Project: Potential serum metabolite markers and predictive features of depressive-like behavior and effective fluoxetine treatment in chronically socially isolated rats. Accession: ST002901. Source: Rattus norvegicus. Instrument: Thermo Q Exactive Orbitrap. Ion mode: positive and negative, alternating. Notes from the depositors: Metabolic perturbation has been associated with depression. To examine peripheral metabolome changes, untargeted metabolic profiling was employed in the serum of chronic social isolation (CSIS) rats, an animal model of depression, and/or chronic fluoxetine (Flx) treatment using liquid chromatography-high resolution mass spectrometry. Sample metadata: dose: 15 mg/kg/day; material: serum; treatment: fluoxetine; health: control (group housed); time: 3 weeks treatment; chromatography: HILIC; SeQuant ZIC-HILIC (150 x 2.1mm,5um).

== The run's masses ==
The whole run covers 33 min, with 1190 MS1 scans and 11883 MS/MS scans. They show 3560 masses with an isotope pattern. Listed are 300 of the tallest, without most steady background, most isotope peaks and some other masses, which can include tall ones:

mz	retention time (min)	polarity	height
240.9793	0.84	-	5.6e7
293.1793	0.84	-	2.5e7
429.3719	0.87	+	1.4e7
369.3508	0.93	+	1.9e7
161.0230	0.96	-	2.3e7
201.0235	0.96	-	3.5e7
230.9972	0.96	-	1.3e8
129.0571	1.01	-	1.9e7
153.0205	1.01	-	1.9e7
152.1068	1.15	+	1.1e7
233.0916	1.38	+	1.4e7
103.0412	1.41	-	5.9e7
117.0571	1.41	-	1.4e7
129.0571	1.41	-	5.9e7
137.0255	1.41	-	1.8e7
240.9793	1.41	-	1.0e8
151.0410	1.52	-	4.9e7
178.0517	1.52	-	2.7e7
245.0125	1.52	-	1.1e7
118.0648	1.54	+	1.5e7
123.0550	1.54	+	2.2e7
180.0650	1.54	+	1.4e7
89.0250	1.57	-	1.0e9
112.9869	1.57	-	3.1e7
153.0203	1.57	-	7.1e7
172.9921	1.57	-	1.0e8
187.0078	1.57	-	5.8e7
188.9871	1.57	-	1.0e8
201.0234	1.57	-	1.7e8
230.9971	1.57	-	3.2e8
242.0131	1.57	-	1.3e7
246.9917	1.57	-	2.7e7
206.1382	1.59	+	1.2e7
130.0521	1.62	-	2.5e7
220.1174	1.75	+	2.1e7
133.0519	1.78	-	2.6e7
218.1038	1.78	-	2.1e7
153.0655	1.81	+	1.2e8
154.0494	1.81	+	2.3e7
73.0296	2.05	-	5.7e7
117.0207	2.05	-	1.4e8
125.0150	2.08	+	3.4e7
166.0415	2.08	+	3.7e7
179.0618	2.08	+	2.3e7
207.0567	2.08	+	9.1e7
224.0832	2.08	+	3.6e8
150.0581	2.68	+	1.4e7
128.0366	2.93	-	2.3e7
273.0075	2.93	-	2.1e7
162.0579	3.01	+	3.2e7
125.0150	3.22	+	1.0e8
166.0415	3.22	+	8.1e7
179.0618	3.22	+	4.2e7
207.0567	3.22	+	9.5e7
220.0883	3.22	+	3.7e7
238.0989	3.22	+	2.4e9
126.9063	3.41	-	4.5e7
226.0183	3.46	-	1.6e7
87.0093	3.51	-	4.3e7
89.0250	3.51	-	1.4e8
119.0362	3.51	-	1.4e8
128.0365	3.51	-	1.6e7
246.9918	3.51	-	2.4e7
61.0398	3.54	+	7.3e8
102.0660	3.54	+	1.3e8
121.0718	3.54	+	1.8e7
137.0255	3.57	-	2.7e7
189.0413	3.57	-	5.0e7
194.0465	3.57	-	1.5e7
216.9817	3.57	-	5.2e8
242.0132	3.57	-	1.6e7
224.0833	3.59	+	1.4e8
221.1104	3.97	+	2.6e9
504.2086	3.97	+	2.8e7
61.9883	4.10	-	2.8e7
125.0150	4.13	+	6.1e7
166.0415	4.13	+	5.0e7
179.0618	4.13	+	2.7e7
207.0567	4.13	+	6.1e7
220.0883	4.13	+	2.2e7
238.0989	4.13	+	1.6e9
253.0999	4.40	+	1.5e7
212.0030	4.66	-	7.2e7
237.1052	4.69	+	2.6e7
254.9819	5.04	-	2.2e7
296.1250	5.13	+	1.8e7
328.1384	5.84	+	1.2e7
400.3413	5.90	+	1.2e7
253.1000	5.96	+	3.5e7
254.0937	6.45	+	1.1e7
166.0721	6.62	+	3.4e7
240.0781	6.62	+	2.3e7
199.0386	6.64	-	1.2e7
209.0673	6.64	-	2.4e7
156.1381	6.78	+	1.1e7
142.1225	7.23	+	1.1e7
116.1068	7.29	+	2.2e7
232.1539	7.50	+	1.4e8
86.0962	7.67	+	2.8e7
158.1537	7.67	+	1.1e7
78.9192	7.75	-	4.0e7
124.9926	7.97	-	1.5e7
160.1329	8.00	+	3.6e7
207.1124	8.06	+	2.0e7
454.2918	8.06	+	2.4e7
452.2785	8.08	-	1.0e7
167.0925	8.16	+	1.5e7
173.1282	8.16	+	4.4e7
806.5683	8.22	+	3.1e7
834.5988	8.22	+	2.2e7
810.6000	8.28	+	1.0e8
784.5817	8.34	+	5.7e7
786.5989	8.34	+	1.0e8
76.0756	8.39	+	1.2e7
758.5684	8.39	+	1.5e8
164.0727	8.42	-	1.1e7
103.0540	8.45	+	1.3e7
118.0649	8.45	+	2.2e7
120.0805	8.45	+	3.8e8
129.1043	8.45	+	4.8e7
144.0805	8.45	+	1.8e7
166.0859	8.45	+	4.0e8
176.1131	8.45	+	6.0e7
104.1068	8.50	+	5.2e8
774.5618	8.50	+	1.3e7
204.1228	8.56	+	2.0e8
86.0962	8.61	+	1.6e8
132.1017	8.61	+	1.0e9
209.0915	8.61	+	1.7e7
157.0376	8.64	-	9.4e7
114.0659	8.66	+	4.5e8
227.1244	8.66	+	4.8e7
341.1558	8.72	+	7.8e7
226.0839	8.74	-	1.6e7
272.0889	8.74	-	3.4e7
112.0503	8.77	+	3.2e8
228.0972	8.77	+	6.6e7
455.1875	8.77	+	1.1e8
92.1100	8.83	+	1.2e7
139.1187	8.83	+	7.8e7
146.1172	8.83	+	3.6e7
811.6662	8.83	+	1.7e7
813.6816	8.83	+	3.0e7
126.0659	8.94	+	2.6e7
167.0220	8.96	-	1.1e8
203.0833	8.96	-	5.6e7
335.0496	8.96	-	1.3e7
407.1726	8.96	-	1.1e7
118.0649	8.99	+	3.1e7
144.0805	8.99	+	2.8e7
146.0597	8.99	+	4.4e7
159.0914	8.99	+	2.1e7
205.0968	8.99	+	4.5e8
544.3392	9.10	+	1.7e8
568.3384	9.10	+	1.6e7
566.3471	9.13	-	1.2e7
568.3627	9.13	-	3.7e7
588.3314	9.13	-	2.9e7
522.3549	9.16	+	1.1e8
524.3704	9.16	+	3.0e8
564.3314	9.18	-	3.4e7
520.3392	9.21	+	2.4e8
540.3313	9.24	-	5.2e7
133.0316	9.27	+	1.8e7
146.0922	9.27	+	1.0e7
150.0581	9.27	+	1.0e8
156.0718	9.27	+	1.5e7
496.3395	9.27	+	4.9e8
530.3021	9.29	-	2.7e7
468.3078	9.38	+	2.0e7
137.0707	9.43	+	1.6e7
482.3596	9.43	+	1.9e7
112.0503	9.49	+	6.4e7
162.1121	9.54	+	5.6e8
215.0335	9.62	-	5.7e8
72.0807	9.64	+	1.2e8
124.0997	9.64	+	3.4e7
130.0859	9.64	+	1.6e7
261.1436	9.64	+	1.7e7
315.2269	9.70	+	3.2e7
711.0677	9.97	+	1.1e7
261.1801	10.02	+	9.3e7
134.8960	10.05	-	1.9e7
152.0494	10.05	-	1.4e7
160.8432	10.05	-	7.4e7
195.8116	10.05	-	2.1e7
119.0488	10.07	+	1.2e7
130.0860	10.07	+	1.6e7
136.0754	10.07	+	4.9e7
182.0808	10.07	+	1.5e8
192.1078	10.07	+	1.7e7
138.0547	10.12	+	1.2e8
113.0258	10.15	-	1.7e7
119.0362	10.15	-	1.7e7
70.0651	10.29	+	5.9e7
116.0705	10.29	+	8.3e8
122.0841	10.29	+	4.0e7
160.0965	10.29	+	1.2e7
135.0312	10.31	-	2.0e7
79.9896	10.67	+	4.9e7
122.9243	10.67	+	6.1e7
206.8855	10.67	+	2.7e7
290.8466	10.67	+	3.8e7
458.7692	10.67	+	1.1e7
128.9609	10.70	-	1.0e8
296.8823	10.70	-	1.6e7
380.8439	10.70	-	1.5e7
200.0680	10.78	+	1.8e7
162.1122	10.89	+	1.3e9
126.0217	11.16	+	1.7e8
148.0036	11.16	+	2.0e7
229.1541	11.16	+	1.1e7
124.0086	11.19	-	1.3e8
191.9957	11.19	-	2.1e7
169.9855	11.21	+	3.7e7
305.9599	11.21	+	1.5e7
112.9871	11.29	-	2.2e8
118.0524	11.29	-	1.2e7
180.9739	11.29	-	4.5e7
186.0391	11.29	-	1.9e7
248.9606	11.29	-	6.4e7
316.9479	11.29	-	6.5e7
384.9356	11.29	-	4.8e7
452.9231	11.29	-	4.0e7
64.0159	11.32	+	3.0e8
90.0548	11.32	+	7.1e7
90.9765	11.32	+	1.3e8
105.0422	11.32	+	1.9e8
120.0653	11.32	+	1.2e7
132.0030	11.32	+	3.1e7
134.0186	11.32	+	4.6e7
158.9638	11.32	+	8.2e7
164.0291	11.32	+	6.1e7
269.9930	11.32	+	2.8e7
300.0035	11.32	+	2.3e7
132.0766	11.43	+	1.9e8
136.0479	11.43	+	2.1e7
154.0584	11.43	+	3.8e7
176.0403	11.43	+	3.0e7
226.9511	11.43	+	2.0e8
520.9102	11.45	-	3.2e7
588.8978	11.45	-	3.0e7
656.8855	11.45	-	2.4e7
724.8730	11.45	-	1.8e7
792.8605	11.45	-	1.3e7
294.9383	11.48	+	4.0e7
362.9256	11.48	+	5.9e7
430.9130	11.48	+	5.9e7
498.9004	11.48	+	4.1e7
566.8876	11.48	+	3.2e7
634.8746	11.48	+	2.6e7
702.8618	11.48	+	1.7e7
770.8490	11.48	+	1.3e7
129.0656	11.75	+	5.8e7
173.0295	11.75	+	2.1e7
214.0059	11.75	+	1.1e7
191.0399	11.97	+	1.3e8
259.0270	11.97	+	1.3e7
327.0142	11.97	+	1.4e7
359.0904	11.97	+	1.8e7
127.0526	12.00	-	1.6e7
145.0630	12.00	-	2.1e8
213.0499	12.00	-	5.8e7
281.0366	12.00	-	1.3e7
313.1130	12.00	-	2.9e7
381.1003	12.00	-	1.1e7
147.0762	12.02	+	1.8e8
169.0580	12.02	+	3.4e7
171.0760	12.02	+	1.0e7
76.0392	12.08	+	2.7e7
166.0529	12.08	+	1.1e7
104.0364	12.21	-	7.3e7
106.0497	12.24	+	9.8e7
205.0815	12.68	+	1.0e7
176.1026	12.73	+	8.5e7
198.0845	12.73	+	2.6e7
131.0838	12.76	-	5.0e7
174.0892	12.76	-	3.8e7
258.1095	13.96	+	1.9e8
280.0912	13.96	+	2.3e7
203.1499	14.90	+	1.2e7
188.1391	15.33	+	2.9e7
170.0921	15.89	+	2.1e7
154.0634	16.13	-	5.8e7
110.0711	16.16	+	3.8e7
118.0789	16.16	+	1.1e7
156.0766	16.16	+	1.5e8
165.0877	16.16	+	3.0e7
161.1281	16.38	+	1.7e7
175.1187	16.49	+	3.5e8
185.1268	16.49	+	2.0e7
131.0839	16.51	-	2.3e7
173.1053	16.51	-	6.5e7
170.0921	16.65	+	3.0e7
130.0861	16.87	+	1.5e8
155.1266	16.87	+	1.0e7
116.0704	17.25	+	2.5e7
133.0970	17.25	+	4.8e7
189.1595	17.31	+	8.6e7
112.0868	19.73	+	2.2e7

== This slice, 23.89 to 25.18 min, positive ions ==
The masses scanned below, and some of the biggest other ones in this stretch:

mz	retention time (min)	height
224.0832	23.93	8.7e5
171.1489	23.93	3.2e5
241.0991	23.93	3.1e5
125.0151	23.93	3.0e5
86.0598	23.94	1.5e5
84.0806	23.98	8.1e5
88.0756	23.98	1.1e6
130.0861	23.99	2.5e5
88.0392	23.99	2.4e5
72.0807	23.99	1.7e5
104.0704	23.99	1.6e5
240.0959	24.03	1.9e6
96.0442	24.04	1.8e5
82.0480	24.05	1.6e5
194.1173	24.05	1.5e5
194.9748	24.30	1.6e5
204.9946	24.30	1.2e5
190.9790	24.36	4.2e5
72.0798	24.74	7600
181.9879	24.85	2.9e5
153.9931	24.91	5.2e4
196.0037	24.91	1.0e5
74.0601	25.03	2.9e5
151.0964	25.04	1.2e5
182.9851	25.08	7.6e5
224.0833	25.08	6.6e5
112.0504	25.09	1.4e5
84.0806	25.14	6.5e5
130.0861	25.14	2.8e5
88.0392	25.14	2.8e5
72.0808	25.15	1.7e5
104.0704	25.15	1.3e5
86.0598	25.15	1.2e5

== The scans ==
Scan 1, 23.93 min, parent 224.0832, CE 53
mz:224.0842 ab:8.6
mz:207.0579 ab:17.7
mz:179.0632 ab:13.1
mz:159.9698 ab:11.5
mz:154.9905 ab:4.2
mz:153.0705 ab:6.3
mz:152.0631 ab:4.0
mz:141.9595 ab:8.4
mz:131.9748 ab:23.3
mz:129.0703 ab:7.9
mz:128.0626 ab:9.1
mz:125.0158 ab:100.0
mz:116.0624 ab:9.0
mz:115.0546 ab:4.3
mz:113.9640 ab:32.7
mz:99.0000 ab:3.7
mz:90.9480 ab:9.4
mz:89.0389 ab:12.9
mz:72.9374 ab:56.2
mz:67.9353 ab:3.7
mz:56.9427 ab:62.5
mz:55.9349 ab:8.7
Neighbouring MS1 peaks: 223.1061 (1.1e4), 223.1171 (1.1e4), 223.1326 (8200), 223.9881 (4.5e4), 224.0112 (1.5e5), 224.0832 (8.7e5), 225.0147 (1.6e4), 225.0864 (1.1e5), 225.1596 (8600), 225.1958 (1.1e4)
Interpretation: Composition C12H15ClNO+; not identified further. Much of the strong signal is not assigned to this ion.

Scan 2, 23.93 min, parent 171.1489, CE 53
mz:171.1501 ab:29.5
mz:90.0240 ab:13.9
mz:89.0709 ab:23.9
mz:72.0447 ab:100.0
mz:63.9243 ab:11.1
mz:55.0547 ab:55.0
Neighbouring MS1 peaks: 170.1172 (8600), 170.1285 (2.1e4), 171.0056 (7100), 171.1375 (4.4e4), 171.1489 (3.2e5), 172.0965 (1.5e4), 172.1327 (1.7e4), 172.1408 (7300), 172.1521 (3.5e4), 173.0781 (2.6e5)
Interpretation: Ion C9H19N2O+, likely [M+H]+ of C9H18N2O; structure open. (p = 0.86). Class: Organic carbonic acids and derivatives.
Fragment ions:
- 171.1501 C9H19N2O+ precursor
- 89.0709 C3H9N2O+
- 72.0447 C3H6NO+
- 55.0547 C4H7+

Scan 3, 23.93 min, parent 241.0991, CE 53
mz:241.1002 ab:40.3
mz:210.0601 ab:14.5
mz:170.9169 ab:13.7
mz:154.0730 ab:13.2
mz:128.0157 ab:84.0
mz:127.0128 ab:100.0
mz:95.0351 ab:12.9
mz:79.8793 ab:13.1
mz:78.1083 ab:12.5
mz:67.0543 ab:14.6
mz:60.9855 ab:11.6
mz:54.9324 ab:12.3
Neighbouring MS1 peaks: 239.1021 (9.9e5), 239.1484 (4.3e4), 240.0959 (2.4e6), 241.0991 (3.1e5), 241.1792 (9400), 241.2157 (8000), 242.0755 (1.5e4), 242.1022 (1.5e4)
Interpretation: Not annotated.

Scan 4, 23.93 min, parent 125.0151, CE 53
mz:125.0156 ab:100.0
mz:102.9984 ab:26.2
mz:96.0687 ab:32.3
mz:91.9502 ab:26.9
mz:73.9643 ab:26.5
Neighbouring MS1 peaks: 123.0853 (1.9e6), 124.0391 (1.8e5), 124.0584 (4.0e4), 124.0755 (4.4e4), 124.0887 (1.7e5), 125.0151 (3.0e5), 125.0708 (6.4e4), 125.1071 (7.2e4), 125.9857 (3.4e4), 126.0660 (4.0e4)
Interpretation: Tentative composition C7H6Cl+. A better scan would help confirm this.

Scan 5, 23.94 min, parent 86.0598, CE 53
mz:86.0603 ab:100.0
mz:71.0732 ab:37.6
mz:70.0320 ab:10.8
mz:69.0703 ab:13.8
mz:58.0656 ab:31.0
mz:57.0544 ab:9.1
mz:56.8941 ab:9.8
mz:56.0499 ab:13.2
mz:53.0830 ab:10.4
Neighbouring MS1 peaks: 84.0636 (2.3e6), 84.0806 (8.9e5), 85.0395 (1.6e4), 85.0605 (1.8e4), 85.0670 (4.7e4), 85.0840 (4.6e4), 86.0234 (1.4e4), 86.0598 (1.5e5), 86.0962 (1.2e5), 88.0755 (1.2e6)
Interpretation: Composition C4H8NO+; not identified further. A better scan would help confirm this.

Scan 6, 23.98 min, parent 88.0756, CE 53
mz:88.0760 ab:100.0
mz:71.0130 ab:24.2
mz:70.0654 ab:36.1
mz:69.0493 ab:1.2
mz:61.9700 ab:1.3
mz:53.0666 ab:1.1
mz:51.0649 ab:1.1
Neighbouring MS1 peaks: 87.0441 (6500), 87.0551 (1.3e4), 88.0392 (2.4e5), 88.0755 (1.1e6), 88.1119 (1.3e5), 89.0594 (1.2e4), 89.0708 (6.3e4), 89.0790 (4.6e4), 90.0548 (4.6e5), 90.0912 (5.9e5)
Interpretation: Ion C4H10NO+, likely [M+H]+ of C4H9NO; structure open. (p = 0.86).
Possible structures for C4H9NO [M+H]+ (probability):
- 2-(1-Aziridinyl)ethanol, OCCN1CC1 28%
- 3-aminobut-3-en-2-ol, C=C(N)C(C)O 8%
- (1-methylaziridin-2-yl)methanol, CN1CC1CO 6%
- other 58%
Fragment ions:
- 88.0760 C4H10NO+ precursor
- 70.0654 C4H8N+

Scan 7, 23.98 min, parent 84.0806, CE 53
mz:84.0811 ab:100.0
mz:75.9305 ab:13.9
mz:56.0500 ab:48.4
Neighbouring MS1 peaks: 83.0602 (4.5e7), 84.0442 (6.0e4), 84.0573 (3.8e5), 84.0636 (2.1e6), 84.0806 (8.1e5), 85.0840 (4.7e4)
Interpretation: Ion C5H10N+, likely [M+H]+ of C5H9N; structure open. A better scan would help confirm this. (p = 0.75) The spectrum may be mixed.
Possible structures for C5H9N [M+H]+ (probability):
- Pentanenitrile, CCCCC#N 29%
- 2-Methylbutyronitrile, CCC(C)C#N 6%
- 1-methyl-1-azaspiro[2.2]pentane, CN1CC12CC2 3%
- other 62%
Fragment ions:
- 84.0811 C5H10N+ precursor
- 56.0500 C3H6N+

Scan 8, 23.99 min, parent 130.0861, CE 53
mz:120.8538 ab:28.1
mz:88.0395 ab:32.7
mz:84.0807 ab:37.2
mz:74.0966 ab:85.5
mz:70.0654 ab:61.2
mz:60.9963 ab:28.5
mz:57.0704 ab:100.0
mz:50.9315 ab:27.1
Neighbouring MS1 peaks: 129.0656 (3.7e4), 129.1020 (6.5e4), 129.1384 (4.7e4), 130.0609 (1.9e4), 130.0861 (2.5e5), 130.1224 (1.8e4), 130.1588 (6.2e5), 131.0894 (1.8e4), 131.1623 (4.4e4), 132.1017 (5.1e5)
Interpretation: Ion C6H12NO2+, likely [M+H]+ of C6H11NO2; structure open. (p = 0.88) The spectrum may be mixed.
Possible structures for C6H11NO2 [M+H]+ (probability):
- 2-iminohexanoic acid, CCCCC(=N)C(=O)O 4%
- 2-imino-3-methylpentanoic acid, CCC(C)C(=N)C(=O)O 4%
- Pipecolic acid, O=C(O)C1CCCCN1 3%
- other 89%
Fragment ions:
- 88.0395 C3H6NO2+
- 84.0807 C5H10N+
- 74.0966 C4H12N+
- 70.0654 C4H8N+
- 57.0704 C4H9+

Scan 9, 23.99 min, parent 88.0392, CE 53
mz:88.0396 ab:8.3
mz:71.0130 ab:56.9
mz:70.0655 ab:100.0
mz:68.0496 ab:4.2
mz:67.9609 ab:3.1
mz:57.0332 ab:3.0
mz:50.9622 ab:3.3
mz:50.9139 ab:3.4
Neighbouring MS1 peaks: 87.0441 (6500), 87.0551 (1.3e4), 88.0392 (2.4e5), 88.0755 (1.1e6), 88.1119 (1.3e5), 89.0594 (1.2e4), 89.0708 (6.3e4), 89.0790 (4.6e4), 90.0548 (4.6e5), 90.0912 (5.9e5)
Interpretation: Composition C3H6NO2+; not identified further. The spectrum may be mixed.

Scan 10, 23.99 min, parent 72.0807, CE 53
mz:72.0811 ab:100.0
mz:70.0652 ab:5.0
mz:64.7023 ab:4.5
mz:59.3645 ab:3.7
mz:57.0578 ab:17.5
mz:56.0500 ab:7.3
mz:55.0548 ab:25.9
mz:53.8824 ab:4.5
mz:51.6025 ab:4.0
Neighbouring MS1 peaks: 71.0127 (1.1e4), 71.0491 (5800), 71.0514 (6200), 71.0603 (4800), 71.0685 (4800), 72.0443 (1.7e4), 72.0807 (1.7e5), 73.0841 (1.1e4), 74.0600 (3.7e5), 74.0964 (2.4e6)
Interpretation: Composition C4H10N+; not identified further. (p = 1.00).
Fragment ions:
- 72.0811 C4H10N+ precursor
- 56.0500 C3H6N+
- 55.0548 C4H7+

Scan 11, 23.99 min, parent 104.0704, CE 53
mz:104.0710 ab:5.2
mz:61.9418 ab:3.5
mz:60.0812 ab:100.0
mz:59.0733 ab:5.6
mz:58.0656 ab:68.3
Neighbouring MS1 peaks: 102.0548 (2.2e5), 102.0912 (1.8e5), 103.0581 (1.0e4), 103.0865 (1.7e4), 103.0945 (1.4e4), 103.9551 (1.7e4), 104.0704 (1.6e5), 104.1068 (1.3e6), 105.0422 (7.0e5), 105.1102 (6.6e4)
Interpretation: Ion C4H10NO2+, likely [M+H]+ of C4H9NO2; structure open. (p = 0.74) The spectrum may be mixed.
Fragment ions:
- 104.0710 C4H10NO2+ precursor
- 60.0812 C3H10N+
- 58.0656 C3H8N+

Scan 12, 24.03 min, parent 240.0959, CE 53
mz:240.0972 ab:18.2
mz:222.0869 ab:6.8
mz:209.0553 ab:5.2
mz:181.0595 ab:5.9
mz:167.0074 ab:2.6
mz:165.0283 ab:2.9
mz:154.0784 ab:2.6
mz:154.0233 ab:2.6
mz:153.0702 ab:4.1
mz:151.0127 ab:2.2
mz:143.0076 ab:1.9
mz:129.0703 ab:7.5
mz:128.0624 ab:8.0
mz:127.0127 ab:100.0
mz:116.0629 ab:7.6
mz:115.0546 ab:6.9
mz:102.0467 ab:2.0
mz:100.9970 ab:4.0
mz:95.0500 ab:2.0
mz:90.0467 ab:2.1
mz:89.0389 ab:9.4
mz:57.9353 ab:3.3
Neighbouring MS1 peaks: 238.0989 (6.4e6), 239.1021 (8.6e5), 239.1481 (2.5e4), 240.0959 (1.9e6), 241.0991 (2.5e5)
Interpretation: Composition C13H17ClNO+; not identified further. What was isolated is the M+2 isotope of that ion.

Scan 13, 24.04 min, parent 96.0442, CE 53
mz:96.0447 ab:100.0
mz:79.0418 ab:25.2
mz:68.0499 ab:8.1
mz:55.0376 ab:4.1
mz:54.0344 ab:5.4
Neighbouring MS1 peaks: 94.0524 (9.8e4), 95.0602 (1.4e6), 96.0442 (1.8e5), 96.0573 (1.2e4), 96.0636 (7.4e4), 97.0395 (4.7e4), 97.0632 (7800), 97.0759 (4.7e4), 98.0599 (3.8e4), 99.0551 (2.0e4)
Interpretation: Tentatively Pyridine-N-oxide, [O-][n+]1ccccc1 (C5H5NO, [M+H]+). (p = 0.54).
Possible structures for C5H5NO [M+H]+ (probability):
- Pyridine-N-oxide, [O-][n+]1ccccc1 54%
- N-cyclopenta-2,4-dien-1-ylidenehydroxylamine, ON=C1C=CC=C1 10%
- other 36%
Fragment ions:
- 96.0447 C5H6NO+ precursor
- 79.0418 C5H5N+•
- 68.0499 C4H6N+
- 54.0344 C3H4N+

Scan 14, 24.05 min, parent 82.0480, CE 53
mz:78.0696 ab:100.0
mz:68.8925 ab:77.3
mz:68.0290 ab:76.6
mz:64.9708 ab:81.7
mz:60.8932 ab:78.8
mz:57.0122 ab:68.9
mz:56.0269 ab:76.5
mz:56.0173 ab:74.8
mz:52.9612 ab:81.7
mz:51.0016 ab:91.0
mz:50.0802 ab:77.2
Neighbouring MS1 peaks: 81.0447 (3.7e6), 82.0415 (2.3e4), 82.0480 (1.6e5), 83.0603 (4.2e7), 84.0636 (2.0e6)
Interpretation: Composition C4H5N2+; not identified further. What was isolated is the M+1 isotope of that ion.

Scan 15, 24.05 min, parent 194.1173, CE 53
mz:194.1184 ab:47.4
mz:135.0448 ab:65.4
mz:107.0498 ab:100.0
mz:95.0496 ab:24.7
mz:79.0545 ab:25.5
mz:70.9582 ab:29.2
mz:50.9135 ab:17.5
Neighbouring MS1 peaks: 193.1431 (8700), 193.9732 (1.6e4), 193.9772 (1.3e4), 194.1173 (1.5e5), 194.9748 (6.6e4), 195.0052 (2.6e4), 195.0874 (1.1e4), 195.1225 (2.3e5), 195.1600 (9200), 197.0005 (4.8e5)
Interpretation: Neutral losses: C3H9N to 135.0448.

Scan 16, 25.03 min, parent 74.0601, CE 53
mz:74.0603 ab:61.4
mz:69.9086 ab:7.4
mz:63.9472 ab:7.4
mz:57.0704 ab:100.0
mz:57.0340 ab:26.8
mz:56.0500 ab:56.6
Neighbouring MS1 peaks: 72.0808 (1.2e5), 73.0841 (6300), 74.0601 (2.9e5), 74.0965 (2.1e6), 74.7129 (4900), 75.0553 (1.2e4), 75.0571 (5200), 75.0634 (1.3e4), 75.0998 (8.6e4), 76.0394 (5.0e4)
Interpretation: Tentative composition C3H8NO+. The call may need more than this one scan. The spectrum may be mixed.

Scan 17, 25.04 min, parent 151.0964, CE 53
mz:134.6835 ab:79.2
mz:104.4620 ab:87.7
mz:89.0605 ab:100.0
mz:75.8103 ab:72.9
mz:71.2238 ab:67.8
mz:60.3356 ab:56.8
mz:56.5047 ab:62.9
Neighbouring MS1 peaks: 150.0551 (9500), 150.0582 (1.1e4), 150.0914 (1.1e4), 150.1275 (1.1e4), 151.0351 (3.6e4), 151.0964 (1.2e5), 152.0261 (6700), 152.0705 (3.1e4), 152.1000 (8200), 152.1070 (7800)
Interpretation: Composition C6H15O4+; not identified further. A better scan would help confirm this. Much of the strong signal is not assigned to this ion.

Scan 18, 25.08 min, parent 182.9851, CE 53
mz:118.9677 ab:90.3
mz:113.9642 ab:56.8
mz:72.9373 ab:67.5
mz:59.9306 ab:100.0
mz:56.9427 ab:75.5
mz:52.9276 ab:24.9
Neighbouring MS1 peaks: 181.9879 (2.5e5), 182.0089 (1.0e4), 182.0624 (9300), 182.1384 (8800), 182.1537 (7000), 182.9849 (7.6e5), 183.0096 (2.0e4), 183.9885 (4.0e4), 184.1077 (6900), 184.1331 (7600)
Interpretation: Likely inorganic or metal-containing ion. (p = 0.80)

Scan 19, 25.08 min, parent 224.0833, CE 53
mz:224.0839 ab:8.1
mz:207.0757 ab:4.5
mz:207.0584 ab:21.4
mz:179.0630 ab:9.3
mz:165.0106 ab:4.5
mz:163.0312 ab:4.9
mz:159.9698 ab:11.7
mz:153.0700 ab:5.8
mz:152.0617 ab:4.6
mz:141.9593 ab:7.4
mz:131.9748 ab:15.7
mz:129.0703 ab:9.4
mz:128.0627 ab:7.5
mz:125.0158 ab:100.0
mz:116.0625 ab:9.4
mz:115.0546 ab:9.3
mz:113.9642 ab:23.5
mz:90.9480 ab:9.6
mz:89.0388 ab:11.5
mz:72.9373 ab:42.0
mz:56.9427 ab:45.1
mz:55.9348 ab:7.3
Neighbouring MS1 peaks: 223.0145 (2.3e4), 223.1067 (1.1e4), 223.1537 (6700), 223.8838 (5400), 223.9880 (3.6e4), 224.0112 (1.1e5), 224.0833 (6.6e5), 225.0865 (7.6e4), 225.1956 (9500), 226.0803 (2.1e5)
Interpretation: Composition C12H15ClNO+; not identified further. Much of the strong signal is not assigned to this ion.

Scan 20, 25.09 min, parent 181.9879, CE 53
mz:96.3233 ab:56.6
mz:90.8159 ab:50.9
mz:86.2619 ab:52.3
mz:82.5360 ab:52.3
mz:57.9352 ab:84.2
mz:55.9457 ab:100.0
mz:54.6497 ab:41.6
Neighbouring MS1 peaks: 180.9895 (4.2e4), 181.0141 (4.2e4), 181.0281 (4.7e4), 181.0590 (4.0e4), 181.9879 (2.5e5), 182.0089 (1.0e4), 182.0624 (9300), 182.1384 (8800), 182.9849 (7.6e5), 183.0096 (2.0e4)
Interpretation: Likely inorganic or metal-containing ion. A better scan would help confirm this. (p = 0.78)

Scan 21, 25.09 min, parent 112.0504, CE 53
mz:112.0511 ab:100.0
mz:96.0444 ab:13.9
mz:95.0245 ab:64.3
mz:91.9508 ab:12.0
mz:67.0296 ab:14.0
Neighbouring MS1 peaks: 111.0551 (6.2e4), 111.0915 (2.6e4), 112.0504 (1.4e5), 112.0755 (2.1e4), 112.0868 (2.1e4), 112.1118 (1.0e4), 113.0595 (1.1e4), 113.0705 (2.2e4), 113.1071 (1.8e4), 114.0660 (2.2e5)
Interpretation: Tentatively Cytosine, N=c1ccnc(O)[nH]1 or a related isomer (C4H5N3O, [M+H]+). (p = 0.58).
Possible structures for C4H5N3O [M+H]+ (probability):
- Cytosine, N=c1ccnc(O)[nH]1 41%
- other 59%
Fragment ions:
- 112.0511 C4H6N3O+ precursor
- 95.0245 C4H3N2O+
- 67.0296 C3H3N2+

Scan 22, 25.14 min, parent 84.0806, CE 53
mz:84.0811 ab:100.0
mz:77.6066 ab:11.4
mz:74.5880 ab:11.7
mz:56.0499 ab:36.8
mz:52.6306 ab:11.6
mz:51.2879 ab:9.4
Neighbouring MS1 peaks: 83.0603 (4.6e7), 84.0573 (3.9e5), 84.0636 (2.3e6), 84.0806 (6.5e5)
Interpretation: Composition C5H10N+; not identified further. A better scan would help confirm this. The spectrum may be mixed.

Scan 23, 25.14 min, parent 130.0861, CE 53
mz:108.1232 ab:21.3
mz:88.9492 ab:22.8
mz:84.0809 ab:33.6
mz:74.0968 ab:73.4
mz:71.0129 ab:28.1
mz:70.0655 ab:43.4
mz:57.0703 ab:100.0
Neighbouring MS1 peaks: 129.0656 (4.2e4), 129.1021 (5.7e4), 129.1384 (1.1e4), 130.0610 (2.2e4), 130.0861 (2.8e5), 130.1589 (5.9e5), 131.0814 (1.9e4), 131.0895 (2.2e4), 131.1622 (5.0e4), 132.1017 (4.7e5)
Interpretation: Composition C6H12NO2+; not identified further. A better scan would help confirm this. (p = 0.98) The spectrum may be mixed.
Possible structures for C6H11NO2 [M+H]+ (probability):
- Pipecolic acid, O=C(O)C1CCCCN1 31%
- other 69%
Fragment ions:
- 84.0809 C5H10N+
- 74.0968 C4H12N+
- 71.0129 C3H3O2+
- 70.0655 C4H8N+
- 57.0703 C4H9+

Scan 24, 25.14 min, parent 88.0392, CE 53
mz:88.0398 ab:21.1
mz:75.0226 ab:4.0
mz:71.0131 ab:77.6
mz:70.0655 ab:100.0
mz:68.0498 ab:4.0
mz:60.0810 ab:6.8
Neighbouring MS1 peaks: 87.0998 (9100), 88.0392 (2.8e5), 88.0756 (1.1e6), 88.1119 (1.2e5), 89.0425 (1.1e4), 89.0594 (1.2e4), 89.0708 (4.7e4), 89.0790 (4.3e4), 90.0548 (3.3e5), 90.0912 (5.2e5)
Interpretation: Composition C3H6NO2+; not identified further. The spectrum may be mixed.

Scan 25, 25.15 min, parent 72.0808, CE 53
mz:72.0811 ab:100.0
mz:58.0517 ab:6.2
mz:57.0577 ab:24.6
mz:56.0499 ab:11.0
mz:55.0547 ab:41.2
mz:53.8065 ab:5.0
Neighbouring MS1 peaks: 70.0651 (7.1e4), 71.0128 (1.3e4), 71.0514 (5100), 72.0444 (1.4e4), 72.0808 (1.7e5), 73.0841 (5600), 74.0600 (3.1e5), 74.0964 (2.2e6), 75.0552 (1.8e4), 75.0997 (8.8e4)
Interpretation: Ion C4H10N+, likely [M+H]+ of C4H9N; structure open. (p = 0.84).
Fragment ions:
- 72.0811 C4H10N+ precursor
- 56.0499 C3H6N+
- 55.0547 C4H7+

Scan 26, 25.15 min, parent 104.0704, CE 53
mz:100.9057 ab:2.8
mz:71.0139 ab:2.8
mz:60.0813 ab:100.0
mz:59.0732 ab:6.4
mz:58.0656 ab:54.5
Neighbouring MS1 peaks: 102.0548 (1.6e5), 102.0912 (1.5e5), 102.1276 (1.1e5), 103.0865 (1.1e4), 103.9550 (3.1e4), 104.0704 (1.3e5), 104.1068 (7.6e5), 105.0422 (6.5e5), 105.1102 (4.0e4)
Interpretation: Ion C4H10NO2+, likely [M+H]+ of C4H9NO2; structure open. (p = 0.74) The spectrum may be mixed.
Fragment ions:
- 60.0813 C3H10N+
- 58.0656 C3H8N+

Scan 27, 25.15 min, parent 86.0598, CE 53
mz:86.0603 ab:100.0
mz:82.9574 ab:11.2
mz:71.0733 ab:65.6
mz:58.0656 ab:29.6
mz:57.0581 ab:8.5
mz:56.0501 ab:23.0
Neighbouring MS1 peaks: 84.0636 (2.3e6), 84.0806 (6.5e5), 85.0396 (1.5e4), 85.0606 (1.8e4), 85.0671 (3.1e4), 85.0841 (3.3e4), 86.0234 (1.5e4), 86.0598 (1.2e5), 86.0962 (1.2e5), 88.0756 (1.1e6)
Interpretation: Ion C4H8NO+, likely [M+H]+ of C4H7NO; structure open. The spectrum may be mixed.

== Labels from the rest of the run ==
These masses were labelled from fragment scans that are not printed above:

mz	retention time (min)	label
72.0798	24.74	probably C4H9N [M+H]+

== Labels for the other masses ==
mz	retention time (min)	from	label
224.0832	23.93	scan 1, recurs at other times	probably C12H15ClNO+ (the spectrum may be mixed) (perhaps background, or a peak's tail)
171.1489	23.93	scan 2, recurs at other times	probably C9H18N2O [M+H]+ (perhaps background, or a peak's tail)
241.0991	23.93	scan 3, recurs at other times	unknown (perhaps background, or a peak's tail)
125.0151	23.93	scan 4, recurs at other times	tentatively C7H6Cl+ (perhaps background, or a peak's tail)
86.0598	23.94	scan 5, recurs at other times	probably C4H8NO+ (perhaps background, or a peak's tail)
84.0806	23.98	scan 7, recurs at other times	probably C5H9N [M+H]+ (the spectrum may be mixed) (perhaps background, or a peak's tail)
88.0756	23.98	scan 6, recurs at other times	probably C4H9NO [M+H]+ (perhaps background, or a peak's tail)
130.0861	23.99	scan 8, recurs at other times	probably C6H11NO2 [M+H]+ (the spectrum may be mixed) (perhaps background, or a peak's tail)
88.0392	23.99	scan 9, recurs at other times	probably C3H6NO2+ (the spectrum may be mixed) (perhaps background, or a peak's tail)
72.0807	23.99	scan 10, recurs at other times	C4H10N+ (perhaps background, or a peak's tail)
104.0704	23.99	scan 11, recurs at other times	probably C4H9NO2 [M+H]+ (the spectrum may be mixed) (perhaps background, or a peak's tail)
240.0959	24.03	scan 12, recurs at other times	perhaps an isotope peak of C13H17ClNO+ (perhaps background, or a peak's tail)
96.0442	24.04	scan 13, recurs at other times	tentatively Pyridine-N-oxide, C5H5NO [M+H]+ (perhaps background, or a peak's tail)
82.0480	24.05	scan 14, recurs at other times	perhaps an isotope peak of C4H5N2+ (perhaps background, or a peak's tail)
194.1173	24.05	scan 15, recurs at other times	unknown (perhaps background, or a peak's tail)
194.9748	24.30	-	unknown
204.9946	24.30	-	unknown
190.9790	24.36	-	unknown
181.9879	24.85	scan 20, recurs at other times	probably an inorganic or metal-containing ion (perhaps background, or a peak's tail)
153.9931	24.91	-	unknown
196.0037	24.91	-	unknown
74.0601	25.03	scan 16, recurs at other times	tentatively C3H8NO+ (the spectrum may be mixed) (perhaps background, or a peak's tail)
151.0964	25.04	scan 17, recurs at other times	probably C6H15O4+ (the spectrum may be mixed) (perhaps background, or a peak's tail)
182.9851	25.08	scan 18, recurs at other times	probably an inorganic or metal-containing ion (perhaps background, or a peak's tail)
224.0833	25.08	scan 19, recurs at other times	probably C12H15ClNO+ (the spectrum may be mixed) (perhaps background, or a peak's tail)
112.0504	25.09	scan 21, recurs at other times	tentatively Cytosine or an isomer, C4H5N3O [M+H]+ (perhaps background, or a peak's tail)
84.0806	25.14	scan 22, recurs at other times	probably C5H10N+ (the spectrum may be mixed) (perhaps background, or a peak's tail)
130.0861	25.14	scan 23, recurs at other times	probably C6H12NO2+ (the spectrum may be mixed) (perhaps background, or a peak's tail)
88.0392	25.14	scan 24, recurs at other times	probably C3H6NO2+ (the spectrum may be mixed) (perhaps background, or a peak's tail)
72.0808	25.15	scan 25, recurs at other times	probably C4H9N [M+H]+ (perhaps background, or a peak's tail)
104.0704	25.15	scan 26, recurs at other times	probably C4H9NO2 [M+H]+ (the spectrum may be mixed) (perhaps background, or a peak's tail)
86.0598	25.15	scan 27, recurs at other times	probably C4H7NO [M+H]+ (the spectrum may be mixed) (perhaps background, or a peak's tail)